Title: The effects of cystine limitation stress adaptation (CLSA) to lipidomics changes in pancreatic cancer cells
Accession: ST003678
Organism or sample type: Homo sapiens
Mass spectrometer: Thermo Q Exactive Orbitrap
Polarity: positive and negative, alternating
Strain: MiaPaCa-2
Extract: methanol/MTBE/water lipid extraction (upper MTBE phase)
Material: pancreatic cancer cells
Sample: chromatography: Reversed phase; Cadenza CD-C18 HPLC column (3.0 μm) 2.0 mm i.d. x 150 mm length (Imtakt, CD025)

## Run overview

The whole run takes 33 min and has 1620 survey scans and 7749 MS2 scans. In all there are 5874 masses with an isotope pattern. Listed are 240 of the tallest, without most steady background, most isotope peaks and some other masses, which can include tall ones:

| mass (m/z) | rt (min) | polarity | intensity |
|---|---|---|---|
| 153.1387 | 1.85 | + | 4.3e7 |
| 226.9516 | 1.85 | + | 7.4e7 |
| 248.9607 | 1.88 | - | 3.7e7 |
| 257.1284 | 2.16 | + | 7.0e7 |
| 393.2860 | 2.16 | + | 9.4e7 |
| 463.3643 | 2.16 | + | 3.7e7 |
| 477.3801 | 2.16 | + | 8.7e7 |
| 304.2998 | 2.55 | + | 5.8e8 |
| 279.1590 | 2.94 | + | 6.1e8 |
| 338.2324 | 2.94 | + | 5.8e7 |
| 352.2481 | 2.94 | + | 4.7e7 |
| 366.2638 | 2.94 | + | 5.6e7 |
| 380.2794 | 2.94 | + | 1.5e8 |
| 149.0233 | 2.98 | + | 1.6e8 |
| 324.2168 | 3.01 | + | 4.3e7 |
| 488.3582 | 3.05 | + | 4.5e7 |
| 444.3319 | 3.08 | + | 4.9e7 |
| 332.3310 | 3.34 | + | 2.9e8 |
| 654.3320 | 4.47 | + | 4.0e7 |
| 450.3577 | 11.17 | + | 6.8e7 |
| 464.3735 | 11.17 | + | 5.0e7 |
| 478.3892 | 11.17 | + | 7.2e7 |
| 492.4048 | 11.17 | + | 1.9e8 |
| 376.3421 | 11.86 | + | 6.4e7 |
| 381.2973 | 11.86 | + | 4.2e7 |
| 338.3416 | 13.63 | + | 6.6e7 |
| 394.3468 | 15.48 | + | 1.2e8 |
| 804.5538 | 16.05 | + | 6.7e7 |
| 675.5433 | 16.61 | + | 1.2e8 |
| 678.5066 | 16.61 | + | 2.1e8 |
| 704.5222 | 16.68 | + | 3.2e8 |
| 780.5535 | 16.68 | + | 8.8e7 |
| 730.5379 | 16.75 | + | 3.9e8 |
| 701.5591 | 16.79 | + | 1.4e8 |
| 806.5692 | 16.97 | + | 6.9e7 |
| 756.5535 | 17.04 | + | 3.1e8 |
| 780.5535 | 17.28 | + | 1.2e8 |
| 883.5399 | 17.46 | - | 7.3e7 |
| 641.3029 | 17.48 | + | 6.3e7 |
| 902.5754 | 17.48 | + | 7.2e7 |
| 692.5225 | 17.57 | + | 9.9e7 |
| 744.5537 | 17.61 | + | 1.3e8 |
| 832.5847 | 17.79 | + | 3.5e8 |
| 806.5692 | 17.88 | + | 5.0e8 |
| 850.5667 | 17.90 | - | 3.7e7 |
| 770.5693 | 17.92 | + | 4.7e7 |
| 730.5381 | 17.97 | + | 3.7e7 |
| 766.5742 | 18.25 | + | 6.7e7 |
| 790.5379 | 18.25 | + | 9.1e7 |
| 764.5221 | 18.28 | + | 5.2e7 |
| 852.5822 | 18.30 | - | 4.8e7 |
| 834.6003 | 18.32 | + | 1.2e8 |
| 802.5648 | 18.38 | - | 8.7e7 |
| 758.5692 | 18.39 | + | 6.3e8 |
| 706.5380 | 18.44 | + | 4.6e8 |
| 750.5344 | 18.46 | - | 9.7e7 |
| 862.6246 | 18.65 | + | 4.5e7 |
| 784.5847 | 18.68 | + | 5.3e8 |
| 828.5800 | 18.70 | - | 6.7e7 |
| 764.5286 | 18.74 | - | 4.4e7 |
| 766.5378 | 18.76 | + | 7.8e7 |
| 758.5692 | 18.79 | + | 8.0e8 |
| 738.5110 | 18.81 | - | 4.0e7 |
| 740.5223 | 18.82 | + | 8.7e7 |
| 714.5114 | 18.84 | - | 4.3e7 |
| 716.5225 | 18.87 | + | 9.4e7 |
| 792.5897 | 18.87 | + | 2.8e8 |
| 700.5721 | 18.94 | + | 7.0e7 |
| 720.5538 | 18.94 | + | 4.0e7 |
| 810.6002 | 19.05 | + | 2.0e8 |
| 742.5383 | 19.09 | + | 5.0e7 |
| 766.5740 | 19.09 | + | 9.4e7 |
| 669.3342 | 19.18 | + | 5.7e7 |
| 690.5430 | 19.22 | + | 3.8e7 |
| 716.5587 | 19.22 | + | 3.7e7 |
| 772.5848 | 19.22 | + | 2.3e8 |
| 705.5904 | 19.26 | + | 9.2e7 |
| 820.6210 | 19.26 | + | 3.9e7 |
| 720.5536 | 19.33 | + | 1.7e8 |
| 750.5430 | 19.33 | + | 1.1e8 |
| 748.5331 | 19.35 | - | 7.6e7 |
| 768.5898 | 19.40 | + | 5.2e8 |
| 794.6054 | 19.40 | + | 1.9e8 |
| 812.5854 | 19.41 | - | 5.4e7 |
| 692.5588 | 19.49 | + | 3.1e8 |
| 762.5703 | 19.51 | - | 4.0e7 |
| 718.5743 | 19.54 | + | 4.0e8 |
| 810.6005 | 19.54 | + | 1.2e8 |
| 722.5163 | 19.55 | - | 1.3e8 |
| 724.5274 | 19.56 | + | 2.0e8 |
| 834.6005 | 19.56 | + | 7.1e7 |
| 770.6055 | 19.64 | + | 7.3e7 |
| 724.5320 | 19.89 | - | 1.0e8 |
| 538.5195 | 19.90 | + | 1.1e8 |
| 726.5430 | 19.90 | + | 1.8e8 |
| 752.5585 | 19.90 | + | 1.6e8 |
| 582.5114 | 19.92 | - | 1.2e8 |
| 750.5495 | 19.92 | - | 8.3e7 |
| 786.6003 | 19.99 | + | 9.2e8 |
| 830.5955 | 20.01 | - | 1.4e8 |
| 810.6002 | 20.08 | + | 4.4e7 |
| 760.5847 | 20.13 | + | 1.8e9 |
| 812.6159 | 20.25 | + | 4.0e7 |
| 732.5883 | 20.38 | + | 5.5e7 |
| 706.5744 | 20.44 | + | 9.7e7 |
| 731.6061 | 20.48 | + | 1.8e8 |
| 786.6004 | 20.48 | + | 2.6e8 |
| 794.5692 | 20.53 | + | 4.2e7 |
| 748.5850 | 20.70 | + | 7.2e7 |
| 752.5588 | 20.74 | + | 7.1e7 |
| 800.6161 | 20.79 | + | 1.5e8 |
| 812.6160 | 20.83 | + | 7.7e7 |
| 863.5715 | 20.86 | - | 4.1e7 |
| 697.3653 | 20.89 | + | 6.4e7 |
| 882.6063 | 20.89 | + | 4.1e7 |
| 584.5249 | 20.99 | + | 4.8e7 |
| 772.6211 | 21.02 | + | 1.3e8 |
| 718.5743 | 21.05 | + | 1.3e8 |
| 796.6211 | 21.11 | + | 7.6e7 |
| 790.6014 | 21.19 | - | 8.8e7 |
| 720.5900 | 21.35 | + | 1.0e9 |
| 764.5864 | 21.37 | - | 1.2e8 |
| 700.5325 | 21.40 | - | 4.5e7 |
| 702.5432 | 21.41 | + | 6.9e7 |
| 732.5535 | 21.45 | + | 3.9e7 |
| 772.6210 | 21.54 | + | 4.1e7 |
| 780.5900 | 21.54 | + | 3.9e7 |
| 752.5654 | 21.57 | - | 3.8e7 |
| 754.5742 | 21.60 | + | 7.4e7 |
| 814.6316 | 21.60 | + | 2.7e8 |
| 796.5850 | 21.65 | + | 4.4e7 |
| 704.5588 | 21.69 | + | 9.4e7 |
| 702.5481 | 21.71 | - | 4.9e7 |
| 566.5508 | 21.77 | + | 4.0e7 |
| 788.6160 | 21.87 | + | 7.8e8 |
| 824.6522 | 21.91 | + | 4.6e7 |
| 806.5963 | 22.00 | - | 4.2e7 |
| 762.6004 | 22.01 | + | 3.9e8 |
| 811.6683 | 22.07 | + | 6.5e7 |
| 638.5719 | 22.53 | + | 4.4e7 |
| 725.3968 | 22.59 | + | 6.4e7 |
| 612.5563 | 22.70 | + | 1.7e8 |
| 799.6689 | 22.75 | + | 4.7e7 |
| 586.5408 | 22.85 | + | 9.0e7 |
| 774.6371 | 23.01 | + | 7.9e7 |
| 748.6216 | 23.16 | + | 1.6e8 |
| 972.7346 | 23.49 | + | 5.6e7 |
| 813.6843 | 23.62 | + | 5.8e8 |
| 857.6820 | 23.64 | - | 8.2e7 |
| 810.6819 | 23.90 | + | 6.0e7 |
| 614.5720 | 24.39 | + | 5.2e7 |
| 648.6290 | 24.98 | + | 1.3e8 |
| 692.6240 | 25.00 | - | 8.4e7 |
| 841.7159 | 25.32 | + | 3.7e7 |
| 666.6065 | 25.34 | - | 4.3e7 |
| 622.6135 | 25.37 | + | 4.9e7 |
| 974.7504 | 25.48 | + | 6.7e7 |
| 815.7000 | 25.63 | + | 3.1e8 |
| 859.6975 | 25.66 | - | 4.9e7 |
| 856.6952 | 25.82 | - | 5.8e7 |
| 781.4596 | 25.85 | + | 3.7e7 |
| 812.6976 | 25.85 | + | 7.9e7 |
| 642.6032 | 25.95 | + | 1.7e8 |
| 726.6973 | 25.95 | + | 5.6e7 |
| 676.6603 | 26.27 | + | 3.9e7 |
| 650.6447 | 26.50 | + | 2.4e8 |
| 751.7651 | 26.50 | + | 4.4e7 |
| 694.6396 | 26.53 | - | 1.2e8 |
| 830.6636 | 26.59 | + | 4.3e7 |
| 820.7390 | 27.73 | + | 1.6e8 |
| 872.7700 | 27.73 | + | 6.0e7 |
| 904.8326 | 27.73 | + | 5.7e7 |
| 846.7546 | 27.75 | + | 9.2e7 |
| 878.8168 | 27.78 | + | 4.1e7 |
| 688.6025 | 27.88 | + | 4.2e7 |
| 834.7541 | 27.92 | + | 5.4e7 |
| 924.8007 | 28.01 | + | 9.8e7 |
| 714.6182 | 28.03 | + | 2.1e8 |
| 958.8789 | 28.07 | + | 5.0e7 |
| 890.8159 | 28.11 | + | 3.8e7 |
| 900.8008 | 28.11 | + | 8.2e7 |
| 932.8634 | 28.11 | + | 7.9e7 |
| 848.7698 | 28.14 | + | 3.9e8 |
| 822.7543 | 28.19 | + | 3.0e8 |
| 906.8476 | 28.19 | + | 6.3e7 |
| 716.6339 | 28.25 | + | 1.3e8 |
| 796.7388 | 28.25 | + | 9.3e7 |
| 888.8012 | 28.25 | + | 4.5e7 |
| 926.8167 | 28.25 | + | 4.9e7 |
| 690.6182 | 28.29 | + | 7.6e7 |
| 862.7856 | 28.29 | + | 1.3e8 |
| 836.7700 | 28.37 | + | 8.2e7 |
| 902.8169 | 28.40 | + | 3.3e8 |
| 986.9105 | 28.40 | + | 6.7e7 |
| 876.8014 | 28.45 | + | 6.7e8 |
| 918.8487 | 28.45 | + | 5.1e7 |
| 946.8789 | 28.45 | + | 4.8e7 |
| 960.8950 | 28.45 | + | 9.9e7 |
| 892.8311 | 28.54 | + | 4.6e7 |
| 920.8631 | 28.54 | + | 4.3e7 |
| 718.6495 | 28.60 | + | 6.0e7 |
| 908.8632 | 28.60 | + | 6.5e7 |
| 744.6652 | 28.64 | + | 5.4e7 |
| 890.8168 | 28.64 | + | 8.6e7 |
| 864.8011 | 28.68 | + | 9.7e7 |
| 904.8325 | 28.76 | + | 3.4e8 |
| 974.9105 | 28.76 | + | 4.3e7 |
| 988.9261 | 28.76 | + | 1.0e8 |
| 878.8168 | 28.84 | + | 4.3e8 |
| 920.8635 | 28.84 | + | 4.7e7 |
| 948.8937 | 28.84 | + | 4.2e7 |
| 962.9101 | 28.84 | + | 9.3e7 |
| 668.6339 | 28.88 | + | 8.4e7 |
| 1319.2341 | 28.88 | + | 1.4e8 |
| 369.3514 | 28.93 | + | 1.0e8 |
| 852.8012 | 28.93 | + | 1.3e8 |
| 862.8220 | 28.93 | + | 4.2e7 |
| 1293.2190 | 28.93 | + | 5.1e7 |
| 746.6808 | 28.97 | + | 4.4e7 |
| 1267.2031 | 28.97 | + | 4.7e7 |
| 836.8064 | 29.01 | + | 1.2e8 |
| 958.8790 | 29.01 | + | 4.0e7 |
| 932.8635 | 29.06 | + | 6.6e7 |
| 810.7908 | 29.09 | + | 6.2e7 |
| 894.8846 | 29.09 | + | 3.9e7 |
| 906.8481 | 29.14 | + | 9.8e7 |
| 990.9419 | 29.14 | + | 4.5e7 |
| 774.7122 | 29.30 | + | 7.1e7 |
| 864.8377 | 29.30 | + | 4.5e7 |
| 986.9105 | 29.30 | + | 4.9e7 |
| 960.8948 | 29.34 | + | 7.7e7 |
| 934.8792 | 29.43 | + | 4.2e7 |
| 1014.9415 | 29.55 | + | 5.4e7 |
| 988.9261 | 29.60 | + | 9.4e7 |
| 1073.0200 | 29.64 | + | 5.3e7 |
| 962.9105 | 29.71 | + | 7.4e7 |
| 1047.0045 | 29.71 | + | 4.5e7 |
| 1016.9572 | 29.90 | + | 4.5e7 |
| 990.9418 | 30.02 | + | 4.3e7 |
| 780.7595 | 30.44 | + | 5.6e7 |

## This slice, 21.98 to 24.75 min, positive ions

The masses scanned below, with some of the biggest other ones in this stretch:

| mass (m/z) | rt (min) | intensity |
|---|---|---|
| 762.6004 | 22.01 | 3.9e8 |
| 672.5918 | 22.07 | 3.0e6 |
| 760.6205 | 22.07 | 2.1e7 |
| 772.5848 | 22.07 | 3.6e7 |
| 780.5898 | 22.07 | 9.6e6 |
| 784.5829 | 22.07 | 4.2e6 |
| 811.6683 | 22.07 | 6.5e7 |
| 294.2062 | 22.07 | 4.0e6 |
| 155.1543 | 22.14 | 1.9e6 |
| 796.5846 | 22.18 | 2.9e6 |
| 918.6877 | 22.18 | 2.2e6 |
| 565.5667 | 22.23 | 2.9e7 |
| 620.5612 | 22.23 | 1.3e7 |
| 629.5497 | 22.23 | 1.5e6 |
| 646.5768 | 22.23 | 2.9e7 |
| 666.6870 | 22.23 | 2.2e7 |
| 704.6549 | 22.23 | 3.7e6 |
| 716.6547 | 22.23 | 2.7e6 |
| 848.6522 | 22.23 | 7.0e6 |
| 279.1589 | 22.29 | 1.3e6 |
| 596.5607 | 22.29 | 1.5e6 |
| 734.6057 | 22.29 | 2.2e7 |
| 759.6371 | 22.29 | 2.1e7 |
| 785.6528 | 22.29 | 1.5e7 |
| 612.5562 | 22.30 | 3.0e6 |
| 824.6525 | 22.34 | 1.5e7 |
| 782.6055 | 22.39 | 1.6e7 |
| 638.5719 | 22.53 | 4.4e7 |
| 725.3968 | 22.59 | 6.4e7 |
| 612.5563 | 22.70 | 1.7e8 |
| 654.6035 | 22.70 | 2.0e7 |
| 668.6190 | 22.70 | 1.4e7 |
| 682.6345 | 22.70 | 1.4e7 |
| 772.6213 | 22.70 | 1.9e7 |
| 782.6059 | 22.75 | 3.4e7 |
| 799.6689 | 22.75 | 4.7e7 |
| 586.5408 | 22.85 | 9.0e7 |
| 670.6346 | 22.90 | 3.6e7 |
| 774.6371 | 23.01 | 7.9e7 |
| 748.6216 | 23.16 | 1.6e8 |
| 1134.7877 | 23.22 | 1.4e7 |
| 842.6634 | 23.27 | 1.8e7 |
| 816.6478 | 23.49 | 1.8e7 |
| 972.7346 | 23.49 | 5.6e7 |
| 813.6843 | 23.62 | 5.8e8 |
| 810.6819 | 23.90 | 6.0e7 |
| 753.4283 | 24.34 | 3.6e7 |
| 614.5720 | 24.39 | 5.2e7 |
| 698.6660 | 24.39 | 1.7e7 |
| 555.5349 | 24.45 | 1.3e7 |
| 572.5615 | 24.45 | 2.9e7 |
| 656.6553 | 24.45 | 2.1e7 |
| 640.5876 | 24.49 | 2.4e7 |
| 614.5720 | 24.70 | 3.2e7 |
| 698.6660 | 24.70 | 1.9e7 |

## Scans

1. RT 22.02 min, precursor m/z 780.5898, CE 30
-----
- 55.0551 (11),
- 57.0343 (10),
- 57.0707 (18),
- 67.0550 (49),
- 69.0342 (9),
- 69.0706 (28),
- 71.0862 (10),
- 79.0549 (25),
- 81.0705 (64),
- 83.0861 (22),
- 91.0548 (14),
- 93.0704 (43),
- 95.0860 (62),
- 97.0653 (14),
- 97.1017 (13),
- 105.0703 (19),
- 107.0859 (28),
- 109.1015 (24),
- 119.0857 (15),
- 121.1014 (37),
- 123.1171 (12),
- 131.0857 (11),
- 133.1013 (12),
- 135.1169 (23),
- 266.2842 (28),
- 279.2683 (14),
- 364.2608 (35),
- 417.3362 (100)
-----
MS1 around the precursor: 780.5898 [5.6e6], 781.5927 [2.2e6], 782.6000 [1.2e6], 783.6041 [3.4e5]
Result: The ion is C45H83NO7P+. Estimated probability 0.96.
Peak assignments:
- m/z 55.0551 C4H7+
- m/z 57.0343 C3H5O+
- m/z 57.0707 C4H9+
- m/z 67.0550 C5H7+
- m/z 69.0342 C4H5O+
- m/z 69.0706 C5H9+
- m/z 71.0862 C5H11+
- m/z 79.0549 C6H7+
- m/z 81.0705 C6H9+
- m/z 83.0861 C6H11+
- m/z 91.0548 C7H7+
- m/z 93.0704 C7H9+
- m/z 95.0860 C7H11+
- m/z 97.0653 C6H9O+
- m/z 97.1017 C7H13+
- m/z 105.0703 C8H9+
- m/z 107.0859 C8H11+
- m/z 109.1015 C8H13+
- m/z 119.0857 C9H11+
- m/z 121.1014 C9H13+
- m/z 123.1171 C9H15+
- m/z 131.0857 C10H11+
- m/z 133.1013 C10H13+
- m/z 135.1169 C10H15+
- m/z 266.2842 C18H36N+
- m/z 279.2683 C19H35O+
- m/z 364.2608 C18H39NO4P+
- m/z 417.3362 C27H45O3+

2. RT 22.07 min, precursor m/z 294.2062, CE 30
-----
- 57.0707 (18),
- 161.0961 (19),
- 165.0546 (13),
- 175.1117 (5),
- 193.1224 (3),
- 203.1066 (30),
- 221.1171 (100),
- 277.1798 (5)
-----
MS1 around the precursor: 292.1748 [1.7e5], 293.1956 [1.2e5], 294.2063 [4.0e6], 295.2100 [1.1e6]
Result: The ion is C17H28NO3+. Estimated probability 1.00.
Peak assignments:
- m/z 57.0707 C4H9+
- m/z 161.0961 C11H13O+
- m/z 165.0546 C9H9O3+
- m/z 175.1117 C12H15O+
- m/z 221.1171 C13H17O3+ (C4H11N lost)
- m/z 277.1798 C17H25O3+ (NH3 lost)

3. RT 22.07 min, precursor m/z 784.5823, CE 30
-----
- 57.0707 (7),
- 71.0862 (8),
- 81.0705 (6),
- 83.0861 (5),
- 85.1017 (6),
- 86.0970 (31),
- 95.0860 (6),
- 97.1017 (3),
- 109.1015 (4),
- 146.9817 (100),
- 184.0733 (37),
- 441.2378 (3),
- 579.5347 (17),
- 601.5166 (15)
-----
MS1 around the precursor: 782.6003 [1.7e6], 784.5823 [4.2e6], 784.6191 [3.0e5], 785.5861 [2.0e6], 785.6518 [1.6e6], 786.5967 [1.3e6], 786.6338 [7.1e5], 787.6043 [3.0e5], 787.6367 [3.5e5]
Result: [M+Na]+ of C42H84NO8P. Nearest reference: PC 34:0; the fit is partial.
Peak assignments:
- m/z 71.0862 C5H11+
- m/z 81.0705 C6H9+
- m/z 83.0861 C6H11+
- m/z 85.1017 C6H13+
- m/z 86.0970 C5H12N+
- m/z 95.0860 C7H11+
- m/z 97.1017 C7H13+
- m/z 109.1015 C8H13+
- m/z 146.9817 C2H5NaO4P+
- m/z 601.5166 C37H70NaO4+

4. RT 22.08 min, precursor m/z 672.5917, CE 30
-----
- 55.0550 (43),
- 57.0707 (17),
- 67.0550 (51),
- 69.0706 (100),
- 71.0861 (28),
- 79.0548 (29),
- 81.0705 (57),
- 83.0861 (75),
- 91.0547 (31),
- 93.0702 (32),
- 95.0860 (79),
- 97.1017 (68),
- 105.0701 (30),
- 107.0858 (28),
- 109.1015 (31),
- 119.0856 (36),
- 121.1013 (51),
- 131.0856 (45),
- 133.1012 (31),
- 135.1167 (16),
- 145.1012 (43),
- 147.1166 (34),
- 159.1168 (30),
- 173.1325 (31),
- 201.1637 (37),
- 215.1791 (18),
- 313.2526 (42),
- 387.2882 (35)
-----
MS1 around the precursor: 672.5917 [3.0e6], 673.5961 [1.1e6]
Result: Ion formula probably C43H78NO4+.
Peak assignments:
- m/z 55.0550 C4H7+
- m/z 57.0707 C4H9+
- m/z 67.0550 C5H7+
- m/z 69.0706 C5H9+
- m/z 71.0861 C5H11+
- m/z 79.0548 C6H7+
- m/z 81.0705 C6H9+
- m/z 83.0861 C6H11+
- m/z 91.0547 C7H7+
- m/z 93.0702 C7H9+
- m/z 95.0860 C7H11+
- m/z 97.1017 C7H13+
- m/z 105.0701 C8H9+
- m/z 107.0858 C8H11+
- m/z 109.1015 C8H13+
- m/z 119.0856 C9H11+
- m/z 121.1013 C9H13+
- m/z 131.0856 C10H11+
- m/z 133.1012 C10H13+
- m/z 135.1167 C10H15+
- m/z 145.1012 C11H13+
- m/z 147.1166 C11H15+
- m/z 159.1168 C12H15+
- m/z 173.1325 C13H17+
- m/z 201.1637 C15H21+
- m/z 215.1791 C16H23+
- m/z 313.2526 C22H33O+
- m/z 387.2882 C25H39O3+

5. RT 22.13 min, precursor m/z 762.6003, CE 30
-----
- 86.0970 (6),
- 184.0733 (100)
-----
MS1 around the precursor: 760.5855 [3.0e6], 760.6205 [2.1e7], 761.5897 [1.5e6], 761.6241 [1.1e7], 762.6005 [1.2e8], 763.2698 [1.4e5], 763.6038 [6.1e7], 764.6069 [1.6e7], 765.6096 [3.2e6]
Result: Elutes with scan 3, and the two masses fit one molecule, C42H84NO8P, as [M+Na]+ there and [M+H]+ here. Lipid PC 34:0 (C42H84NO8P, [M+H]+); chains and positions are not fixed. Estimated probability 0.94.
Peak assignments:
- m/z 86.0970 C5H12N+
- m/z 184.0733 C5H15NO4P+

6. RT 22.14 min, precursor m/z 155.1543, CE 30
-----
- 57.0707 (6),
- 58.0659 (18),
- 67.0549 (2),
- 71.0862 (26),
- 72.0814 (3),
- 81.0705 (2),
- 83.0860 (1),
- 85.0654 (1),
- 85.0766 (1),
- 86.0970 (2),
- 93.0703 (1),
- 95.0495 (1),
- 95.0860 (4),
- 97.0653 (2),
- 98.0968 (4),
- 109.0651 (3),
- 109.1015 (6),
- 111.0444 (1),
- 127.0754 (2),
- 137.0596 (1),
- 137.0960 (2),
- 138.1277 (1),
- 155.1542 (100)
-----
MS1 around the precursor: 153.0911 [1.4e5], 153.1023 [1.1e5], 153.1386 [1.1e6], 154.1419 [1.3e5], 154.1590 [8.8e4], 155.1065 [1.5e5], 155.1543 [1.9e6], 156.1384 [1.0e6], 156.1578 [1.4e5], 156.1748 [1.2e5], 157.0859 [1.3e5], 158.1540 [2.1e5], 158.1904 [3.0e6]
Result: The ion is C9H19N2+. Estimated probability 0.99.
Peak assignments:
- m/z 57.0707 C4H9+ (C5H10N2 lost)
- m/z 58.0659 C3H8N+ (C6H11N lost)
- m/z 67.0549 C5H7+ (C4H12N2 lost)
- m/z 71.0862 C5H11+ (C4H8N2 lost)
- m/z 72.0814 C4H10N+ (C5H9N lost)
- m/z 81.0705 C6H9+ (C3H10N2 lost)
- m/z 86.0970 C5H12N+ (C4H7N lost)
- m/z 95.0860 C7H11+ (C2H8N2 lost)
- m/z 98.0968 C6H12N+ (C3H7N lost)
- m/z 109.1015 C8H13+ (CH6N2 lost)
- m/z 155.1542 C9H19N2+ precursor

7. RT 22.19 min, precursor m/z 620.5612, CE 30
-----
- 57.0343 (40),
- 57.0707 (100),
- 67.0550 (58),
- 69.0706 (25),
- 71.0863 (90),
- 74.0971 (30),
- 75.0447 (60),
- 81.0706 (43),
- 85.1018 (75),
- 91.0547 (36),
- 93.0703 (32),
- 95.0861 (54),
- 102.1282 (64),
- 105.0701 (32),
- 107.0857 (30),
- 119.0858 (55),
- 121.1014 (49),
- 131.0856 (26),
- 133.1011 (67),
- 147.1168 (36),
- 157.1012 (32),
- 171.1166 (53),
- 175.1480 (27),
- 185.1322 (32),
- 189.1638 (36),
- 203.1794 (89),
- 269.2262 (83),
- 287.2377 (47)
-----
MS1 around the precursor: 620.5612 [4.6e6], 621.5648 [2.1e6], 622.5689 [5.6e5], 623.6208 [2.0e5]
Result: The ion is C39H74NO4+. Estimated probability 0.98. Class: Glycerolipids.
Peak assignments:
- m/z 57.0343 C3H5O+
- m/z 57.0707 C4H9+
- m/z 67.0550 C5H7+
- m/z 69.0706 C5H9+
- m/z 71.0863 C5H11+
- m/z 75.0447 C3H7O2+
- m/z 81.0706 C6H9+
- m/z 85.1018 C6H13+
- m/z 91.0547 C7H7+
- m/z 93.0703 C7H9+
- m/z 95.0861 C7H11+
- m/z 105.0701 C8H9+
- m/z 107.0857 C8H11+
- m/z 119.0858 C9H11+
- m/z 121.1014 C9H13+
- m/z 131.0856 C10H11+
- m/z 133.1011 C10H13+
- m/z 147.1168 C11H15+
- m/z 157.1012 C12H13+
- m/z 171.1166 C13H15+
- m/z 175.1480 C13H19+
- m/z 185.1322 C14H17+
- m/z 189.1638 C14H21+
- m/z 203.1794 C15H23+
- m/z 269.2262 C20H29+
- m/z 287.2377 C20H31O+

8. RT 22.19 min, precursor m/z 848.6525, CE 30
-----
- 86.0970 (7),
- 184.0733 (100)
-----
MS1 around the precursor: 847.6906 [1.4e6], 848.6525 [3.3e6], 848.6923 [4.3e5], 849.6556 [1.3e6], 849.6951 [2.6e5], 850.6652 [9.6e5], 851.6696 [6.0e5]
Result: Lipid: PC O-42:6 (C50H90NO7P, [M+H]+).
Peak assignments:
- m/z 86.0970 C5H12N+
- m/z 184.0733 C5H15NO4P+

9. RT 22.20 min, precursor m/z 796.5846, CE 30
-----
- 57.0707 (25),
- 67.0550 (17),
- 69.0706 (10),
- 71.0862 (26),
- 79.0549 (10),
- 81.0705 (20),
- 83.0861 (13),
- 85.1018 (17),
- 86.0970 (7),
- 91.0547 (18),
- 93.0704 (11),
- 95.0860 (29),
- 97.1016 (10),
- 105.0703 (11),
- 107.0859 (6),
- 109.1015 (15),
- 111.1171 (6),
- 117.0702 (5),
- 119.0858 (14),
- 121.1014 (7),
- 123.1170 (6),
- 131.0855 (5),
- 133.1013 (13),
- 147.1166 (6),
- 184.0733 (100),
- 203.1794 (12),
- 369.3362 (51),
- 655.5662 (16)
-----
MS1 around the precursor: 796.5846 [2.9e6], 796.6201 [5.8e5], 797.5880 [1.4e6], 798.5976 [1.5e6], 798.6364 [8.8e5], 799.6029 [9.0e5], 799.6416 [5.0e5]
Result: The ion is C45H83NO8P+. Estimated probability 0.99.
Peak assignments:
- m/z 57.0707 C4H9+
- m/z 67.0550 C5H7+
- m/z 69.0706 C5H9+
- m/z 71.0862 C5H11+
- m/z 79.0549 C6H7+
- m/z 81.0705 C6H9+
- m/z 83.0861 C6H11+
- m/z 85.1018 C6H13+
- m/z 86.0970 C5H12N+
- m/z 91.0547 C7H7+
- m/z 93.0704 C7H9+
- m/z 95.0860 C7H11+
- m/z 97.1016 C7H13+
- m/z 105.0703 C8H9+
- m/z 107.0859 C8H11+
- m/z 109.1015 C8H13+
- m/z 111.1171 C8H15+
- m/z 117.0702 C9H9+
- m/z 119.0858 C9H11+
- m/z 121.1014 C9H13+
- m/z 123.1170 C9H15+
- m/z 131.0855 C10H11+
- m/z 133.1013 C10H13+
- m/z 147.1166 C11H15+
- m/z 184.0733 C5H15NO4P+
- m/z 203.1794 C15H23+
- m/z 369.3362 C23H45O3+
- m/z 655.5662 C43H75O4+

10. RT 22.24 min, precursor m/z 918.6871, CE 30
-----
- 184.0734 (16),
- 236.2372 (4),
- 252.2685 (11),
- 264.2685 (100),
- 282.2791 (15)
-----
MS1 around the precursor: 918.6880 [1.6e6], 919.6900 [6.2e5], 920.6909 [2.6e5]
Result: Likely formula C50H95NO13 ([M+H]+, ion C50H96NO13+). Estimated probability 0.97.
Peak assignments:
- m/z 236.2372 C16H30N+
- m/z 252.2685 C17H34N+
- m/z 264.2685 C18H34N+
- m/z 282.2791 C18H36NO+

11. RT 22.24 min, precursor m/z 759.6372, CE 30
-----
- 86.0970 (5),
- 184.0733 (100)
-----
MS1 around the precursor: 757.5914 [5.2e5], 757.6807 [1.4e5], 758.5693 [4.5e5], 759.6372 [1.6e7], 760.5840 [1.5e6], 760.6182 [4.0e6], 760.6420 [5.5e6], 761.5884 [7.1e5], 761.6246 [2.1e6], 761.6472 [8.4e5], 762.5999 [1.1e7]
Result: sphingomyelin; SM 38:1;O2; C43H87N2O6P; [M+H]+.
Peak assignments:
- m/z 86.0970 C5H12N+
- m/z 184.0733 C5H15NO4P+

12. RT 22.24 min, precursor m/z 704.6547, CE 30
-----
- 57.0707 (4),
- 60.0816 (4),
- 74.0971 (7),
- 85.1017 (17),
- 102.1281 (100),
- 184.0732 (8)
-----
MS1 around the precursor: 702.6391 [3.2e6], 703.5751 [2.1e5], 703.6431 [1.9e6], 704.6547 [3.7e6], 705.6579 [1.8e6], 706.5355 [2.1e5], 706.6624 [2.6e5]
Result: Formula only (level 4): ion C45H86NO4+; adduct uncertain.
Peak assignments:
- m/z 57.0707 C4H9+
- m/z 85.1017 C6H13+

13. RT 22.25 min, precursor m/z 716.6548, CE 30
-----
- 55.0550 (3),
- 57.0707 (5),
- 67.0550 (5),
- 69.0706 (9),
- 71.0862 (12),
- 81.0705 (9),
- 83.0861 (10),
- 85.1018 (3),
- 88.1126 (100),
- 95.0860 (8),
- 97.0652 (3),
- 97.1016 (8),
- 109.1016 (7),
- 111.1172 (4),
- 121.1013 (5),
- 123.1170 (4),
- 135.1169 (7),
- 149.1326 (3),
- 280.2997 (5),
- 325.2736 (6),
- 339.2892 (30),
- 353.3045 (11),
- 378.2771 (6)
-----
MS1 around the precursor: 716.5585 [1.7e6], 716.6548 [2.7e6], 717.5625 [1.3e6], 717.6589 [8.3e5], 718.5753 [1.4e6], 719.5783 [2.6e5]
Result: The ion is best explained as C46H86NO4+.
Peak assignments:
- m/z 57.0707 C4H9+
- m/z 67.0550 C5H7+
- m/z 69.0706 C5H9+
- m/z 71.0862 C5H11+
- m/z 81.0705 C6H9+
- m/z 83.0861 C6H11+
- m/z 95.0860 C7H11+
- m/z 97.1016 C7H13+
- m/z 109.1016 C8H13+
- m/z 121.1013 C9H13+
- m/z 135.1169 C10H15+
- m/z 280.2997 C19H38N+
- m/z 325.2736 C20H37O3+
- m/z 339.2892 C21H39O3+
- m/z 353.3045 C22H41O3+

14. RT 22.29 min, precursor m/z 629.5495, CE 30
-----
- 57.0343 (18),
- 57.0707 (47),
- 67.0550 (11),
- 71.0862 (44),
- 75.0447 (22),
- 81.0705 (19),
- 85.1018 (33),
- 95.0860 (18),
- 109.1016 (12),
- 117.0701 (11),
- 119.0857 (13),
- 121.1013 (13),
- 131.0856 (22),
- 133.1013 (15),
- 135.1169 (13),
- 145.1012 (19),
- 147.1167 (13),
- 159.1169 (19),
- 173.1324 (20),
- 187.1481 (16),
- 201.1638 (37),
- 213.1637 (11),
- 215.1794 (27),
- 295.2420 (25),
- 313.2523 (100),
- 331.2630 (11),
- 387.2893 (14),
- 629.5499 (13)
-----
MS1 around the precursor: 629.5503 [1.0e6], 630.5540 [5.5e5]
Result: The ion is C41H73O4+. Estimated probability 1.00.
Peak assignments:
- m/z 57.0343 C3H5O+
- m/z 57.0707 C4H9+
- m/z 67.0550 C5H7+
- m/z 71.0862 C5H11+
- m/z 75.0447 C3H7O2+
- m/z 81.0705 C6H9+
- m/z 85.1018 C6H13+
- m/z 95.0860 C7H11+
- m/z 109.1016 C8H13+
- m/z 117.0701 C9H9+
- m/z 119.0857 C9H11+
- m/z 121.1013 C9H13+
- m/z 131.0856 C10H11+
- m/z 133.1013 C10H13+
- m/z 135.1169 C10H15+
- m/z 145.1012 C11H13+
- m/z 147.1167 C11H15+
- m/z 159.1169 C12H15+
- m/z 173.1324 C13H17+
- m/z 187.1481 C14H19+
- m/z 201.1638 C15H21+
- m/z 213.1637 C16H21+
- m/z 215.1794 C16H23+
- m/z 295.2420 C22H31+
- m/z 313.2523 C22H33O+
- m/z 331.2630 C22H35O2+
- m/z 387.2893 C25H39O3+
- m/z 629.5499 C41H73O4+ precursor

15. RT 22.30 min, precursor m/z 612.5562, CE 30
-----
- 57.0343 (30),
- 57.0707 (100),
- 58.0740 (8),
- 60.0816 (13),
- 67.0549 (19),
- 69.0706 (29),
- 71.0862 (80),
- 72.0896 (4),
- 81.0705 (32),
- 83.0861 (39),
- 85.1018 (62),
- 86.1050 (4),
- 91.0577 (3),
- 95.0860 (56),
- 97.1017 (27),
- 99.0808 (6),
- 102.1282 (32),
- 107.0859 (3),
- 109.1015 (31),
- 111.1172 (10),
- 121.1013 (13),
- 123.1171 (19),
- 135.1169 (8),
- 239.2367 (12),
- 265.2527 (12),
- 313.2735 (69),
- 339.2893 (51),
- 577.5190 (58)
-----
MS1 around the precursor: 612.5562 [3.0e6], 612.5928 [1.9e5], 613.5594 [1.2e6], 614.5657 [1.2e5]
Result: The ion is C37H74NO5+. Estimated probability 1.00.
Peak assignments:
- m/z 57.0343 C3H5O+
- m/z 57.0707 C4H9+
- m/z 67.0549 C5H7+
- m/z 69.0706 C5H9+
- m/z 71.0862 C5H11+
- m/z 81.0705 C6H9+
- m/z 83.0861 C6H11+
- m/z 85.1018 C6H13+
- m/z 95.0860 C7H11+
- m/z 97.1017 C7H13+
- m/z 99.0808 C6H11O+
- m/z 109.1015 C8H13+
- m/z 111.1172 C8H15+
- m/z 121.1013 C9H13+
- m/z 123.1171 C9H15+
- m/z 135.1169 C10H15+
- m/z 239.2367 C16H31O+
- m/z 265.2527 C18H33O+
- m/z 313.2735 C19H37O3+
- m/z 339.2893 C21H39O3+
- m/z 577.5190 C37H69O4+ (H2O + NH3 lost)

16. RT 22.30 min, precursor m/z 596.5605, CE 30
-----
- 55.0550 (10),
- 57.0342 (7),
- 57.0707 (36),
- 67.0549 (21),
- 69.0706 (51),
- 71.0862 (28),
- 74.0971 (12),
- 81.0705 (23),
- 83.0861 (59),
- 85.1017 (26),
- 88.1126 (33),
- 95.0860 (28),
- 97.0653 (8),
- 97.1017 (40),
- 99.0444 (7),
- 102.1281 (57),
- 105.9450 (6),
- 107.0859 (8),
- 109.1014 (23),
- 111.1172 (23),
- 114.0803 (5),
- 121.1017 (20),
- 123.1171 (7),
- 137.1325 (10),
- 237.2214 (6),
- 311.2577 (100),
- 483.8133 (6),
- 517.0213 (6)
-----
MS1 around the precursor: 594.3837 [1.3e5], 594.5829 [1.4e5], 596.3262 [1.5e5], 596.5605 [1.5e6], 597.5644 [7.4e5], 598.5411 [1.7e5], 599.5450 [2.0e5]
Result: The ion is C37H74NO4+. Estimated probability 0.98.
Peak assignments:
- m/z 55.0550 C4H7+
- m/z 57.0342 C3H5O+
- m/z 57.0707 C4H9+
- m/z 67.0549 C5H7+
- m/z 69.0706 C5H9+
- m/z 71.0862 C5H11+
- m/z 81.0705 C6H9+
- m/z 83.0861 C6H11+
- m/z 85.1017 C6H13+
- m/z 95.0860 C7H11+
- m/z 97.0653 C6H9O+
- m/z 97.1017 C7H13+
- m/z 99.0444 C5H7O2+
- m/z 107.0859 C8H11+
- m/z 109.1014 C8H13+
- m/z 111.1172 C8H15+
- m/z 121.1017 C9H13+
- m/z 123.1171 C9H15+
- m/z 137.1325 C10H17+
- m/z 237.2214 C16H29O+
- m/z 311.2577 C19H35O3+

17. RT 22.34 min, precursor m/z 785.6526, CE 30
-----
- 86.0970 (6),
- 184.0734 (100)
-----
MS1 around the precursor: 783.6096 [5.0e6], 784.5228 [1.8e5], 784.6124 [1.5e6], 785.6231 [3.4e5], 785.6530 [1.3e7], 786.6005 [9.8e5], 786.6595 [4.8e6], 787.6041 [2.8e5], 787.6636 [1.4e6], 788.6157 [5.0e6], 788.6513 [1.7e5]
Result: sphingomyelin; SM 40:2;O2; C45H89N2O6P; [M+H]+. Sum composition; the individual chains are not resolved.
Peak assignments:
- m/z 86.0970 C5H12N+
- m/z 184.0734 C5H15NO4P+

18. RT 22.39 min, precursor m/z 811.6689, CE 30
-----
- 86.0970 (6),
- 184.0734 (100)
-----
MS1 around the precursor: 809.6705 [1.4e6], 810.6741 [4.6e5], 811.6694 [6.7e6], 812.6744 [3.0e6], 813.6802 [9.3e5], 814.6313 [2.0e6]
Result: [M+H]+ of SM 42:3;O2, C47H91N2O6P (rule-based lipid annotation).
Peak assignments:
- m/z 86.0970 C5H12N+
- m/z 184.0734 C5H15NO4P+

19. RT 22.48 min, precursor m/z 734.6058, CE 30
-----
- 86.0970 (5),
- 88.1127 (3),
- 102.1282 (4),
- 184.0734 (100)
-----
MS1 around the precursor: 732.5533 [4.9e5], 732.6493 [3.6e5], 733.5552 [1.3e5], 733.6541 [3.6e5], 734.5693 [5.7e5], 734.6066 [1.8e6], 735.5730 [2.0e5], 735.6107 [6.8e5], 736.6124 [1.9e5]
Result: Lipid: PC O-33:0 (C41H84NO7P, [M+H]+). Sum composition; the individual chains are not resolved.
Peak assignments:
- m/z 86.0970 C5H12N+
- m/z 102.1282 C6H16N+
- m/z 184.0734 C5H15NO4P+

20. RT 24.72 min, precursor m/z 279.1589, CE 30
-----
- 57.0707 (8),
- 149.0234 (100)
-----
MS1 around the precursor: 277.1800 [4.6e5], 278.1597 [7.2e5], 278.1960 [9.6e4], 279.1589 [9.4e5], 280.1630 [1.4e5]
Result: Likely formula C16H22O4 ([M+H]+, ion C16H23O4+). Estimated probability 0.99. Class: Benzene and substituted derivatives.
Peak assignments:
- m/z 57.0707 C4H9+
- m/z 149.0234 C8H5O3+

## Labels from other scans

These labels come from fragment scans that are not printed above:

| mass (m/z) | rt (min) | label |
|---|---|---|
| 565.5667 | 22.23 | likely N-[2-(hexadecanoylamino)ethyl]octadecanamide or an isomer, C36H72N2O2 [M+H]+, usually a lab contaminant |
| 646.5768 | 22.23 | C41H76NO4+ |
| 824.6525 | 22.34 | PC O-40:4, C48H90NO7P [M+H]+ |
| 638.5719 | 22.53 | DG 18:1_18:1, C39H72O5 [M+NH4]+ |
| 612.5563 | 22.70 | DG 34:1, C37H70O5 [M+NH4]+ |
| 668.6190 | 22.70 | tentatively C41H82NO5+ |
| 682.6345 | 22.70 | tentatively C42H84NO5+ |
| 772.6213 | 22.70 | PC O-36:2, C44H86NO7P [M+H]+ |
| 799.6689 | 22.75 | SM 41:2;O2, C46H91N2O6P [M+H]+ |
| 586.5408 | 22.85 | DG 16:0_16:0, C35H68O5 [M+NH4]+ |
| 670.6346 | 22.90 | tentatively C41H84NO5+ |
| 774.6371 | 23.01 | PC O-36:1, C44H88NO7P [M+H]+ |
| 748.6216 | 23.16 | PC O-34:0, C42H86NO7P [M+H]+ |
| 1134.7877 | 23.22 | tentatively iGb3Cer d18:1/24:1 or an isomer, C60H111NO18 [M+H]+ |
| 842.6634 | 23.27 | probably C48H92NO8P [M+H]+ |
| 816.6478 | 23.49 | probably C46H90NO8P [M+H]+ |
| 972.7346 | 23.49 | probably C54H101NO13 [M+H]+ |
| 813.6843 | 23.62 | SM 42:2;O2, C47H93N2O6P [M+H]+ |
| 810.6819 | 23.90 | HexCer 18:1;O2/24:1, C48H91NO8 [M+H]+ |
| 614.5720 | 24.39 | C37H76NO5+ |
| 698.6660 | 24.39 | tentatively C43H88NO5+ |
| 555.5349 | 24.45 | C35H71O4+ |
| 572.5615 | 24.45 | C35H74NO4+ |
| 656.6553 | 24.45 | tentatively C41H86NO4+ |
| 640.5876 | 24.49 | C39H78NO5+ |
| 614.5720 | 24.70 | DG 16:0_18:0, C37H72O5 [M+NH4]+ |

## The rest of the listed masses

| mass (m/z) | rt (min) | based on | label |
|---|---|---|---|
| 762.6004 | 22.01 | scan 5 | PC 34:0, C42H84NO8P [M+H]+ |
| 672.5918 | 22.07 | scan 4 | tentatively C43H78NO4+ |
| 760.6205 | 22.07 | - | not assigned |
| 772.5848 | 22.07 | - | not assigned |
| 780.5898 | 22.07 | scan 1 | C45H83NO7P+ |
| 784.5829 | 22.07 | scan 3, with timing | probably [M+Na]+ of the molecule that gives 762.6004 (PC 34:0) |
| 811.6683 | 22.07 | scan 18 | SM 42:3;O2, C47H91N2O6P [M+H]+ |
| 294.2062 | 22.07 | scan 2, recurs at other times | C17H28NO3+ (perhaps background, or a peak's tail) |
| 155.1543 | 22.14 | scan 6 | C9H19N2+ |
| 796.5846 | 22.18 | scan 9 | C45H83NO8P+ |
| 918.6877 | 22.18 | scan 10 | probably C50H95NO13 [M+H]+ |
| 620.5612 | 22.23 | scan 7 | C39H74NO4+ |
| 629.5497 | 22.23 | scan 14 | C41H73O4+ |
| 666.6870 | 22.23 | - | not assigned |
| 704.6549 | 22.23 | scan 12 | C45H86NO4+ |
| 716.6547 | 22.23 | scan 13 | C46H86NO4+ |
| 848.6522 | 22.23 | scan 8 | PC O-42:6, C50H90NO7P [M+H]+ |
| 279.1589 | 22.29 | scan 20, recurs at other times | probably C16H22O4 [M+H]+ (perhaps background, or a peak's tail) |
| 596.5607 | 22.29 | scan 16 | C37H74NO4+ |
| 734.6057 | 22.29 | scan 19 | PC O-33:0, C41H84NO7P [M+H]+ |
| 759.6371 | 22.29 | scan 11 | SM 38:1;O2, C43H87N2O6P [M+H]+ |
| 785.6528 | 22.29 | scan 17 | SM 40:2;O2, C45H89N2O6P [M+H]+ |
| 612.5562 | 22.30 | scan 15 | C37H74NO5+ |
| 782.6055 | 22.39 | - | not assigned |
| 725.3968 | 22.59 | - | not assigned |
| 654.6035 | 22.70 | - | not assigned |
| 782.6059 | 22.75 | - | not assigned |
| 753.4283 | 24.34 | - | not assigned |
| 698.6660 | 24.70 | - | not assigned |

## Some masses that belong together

- At 22.01 min, 2 masses probably come from one molecule, PC 34:0 (C42H84NO8P): 762.6004 [M+H]+ and 784.5829 [M+Na]+.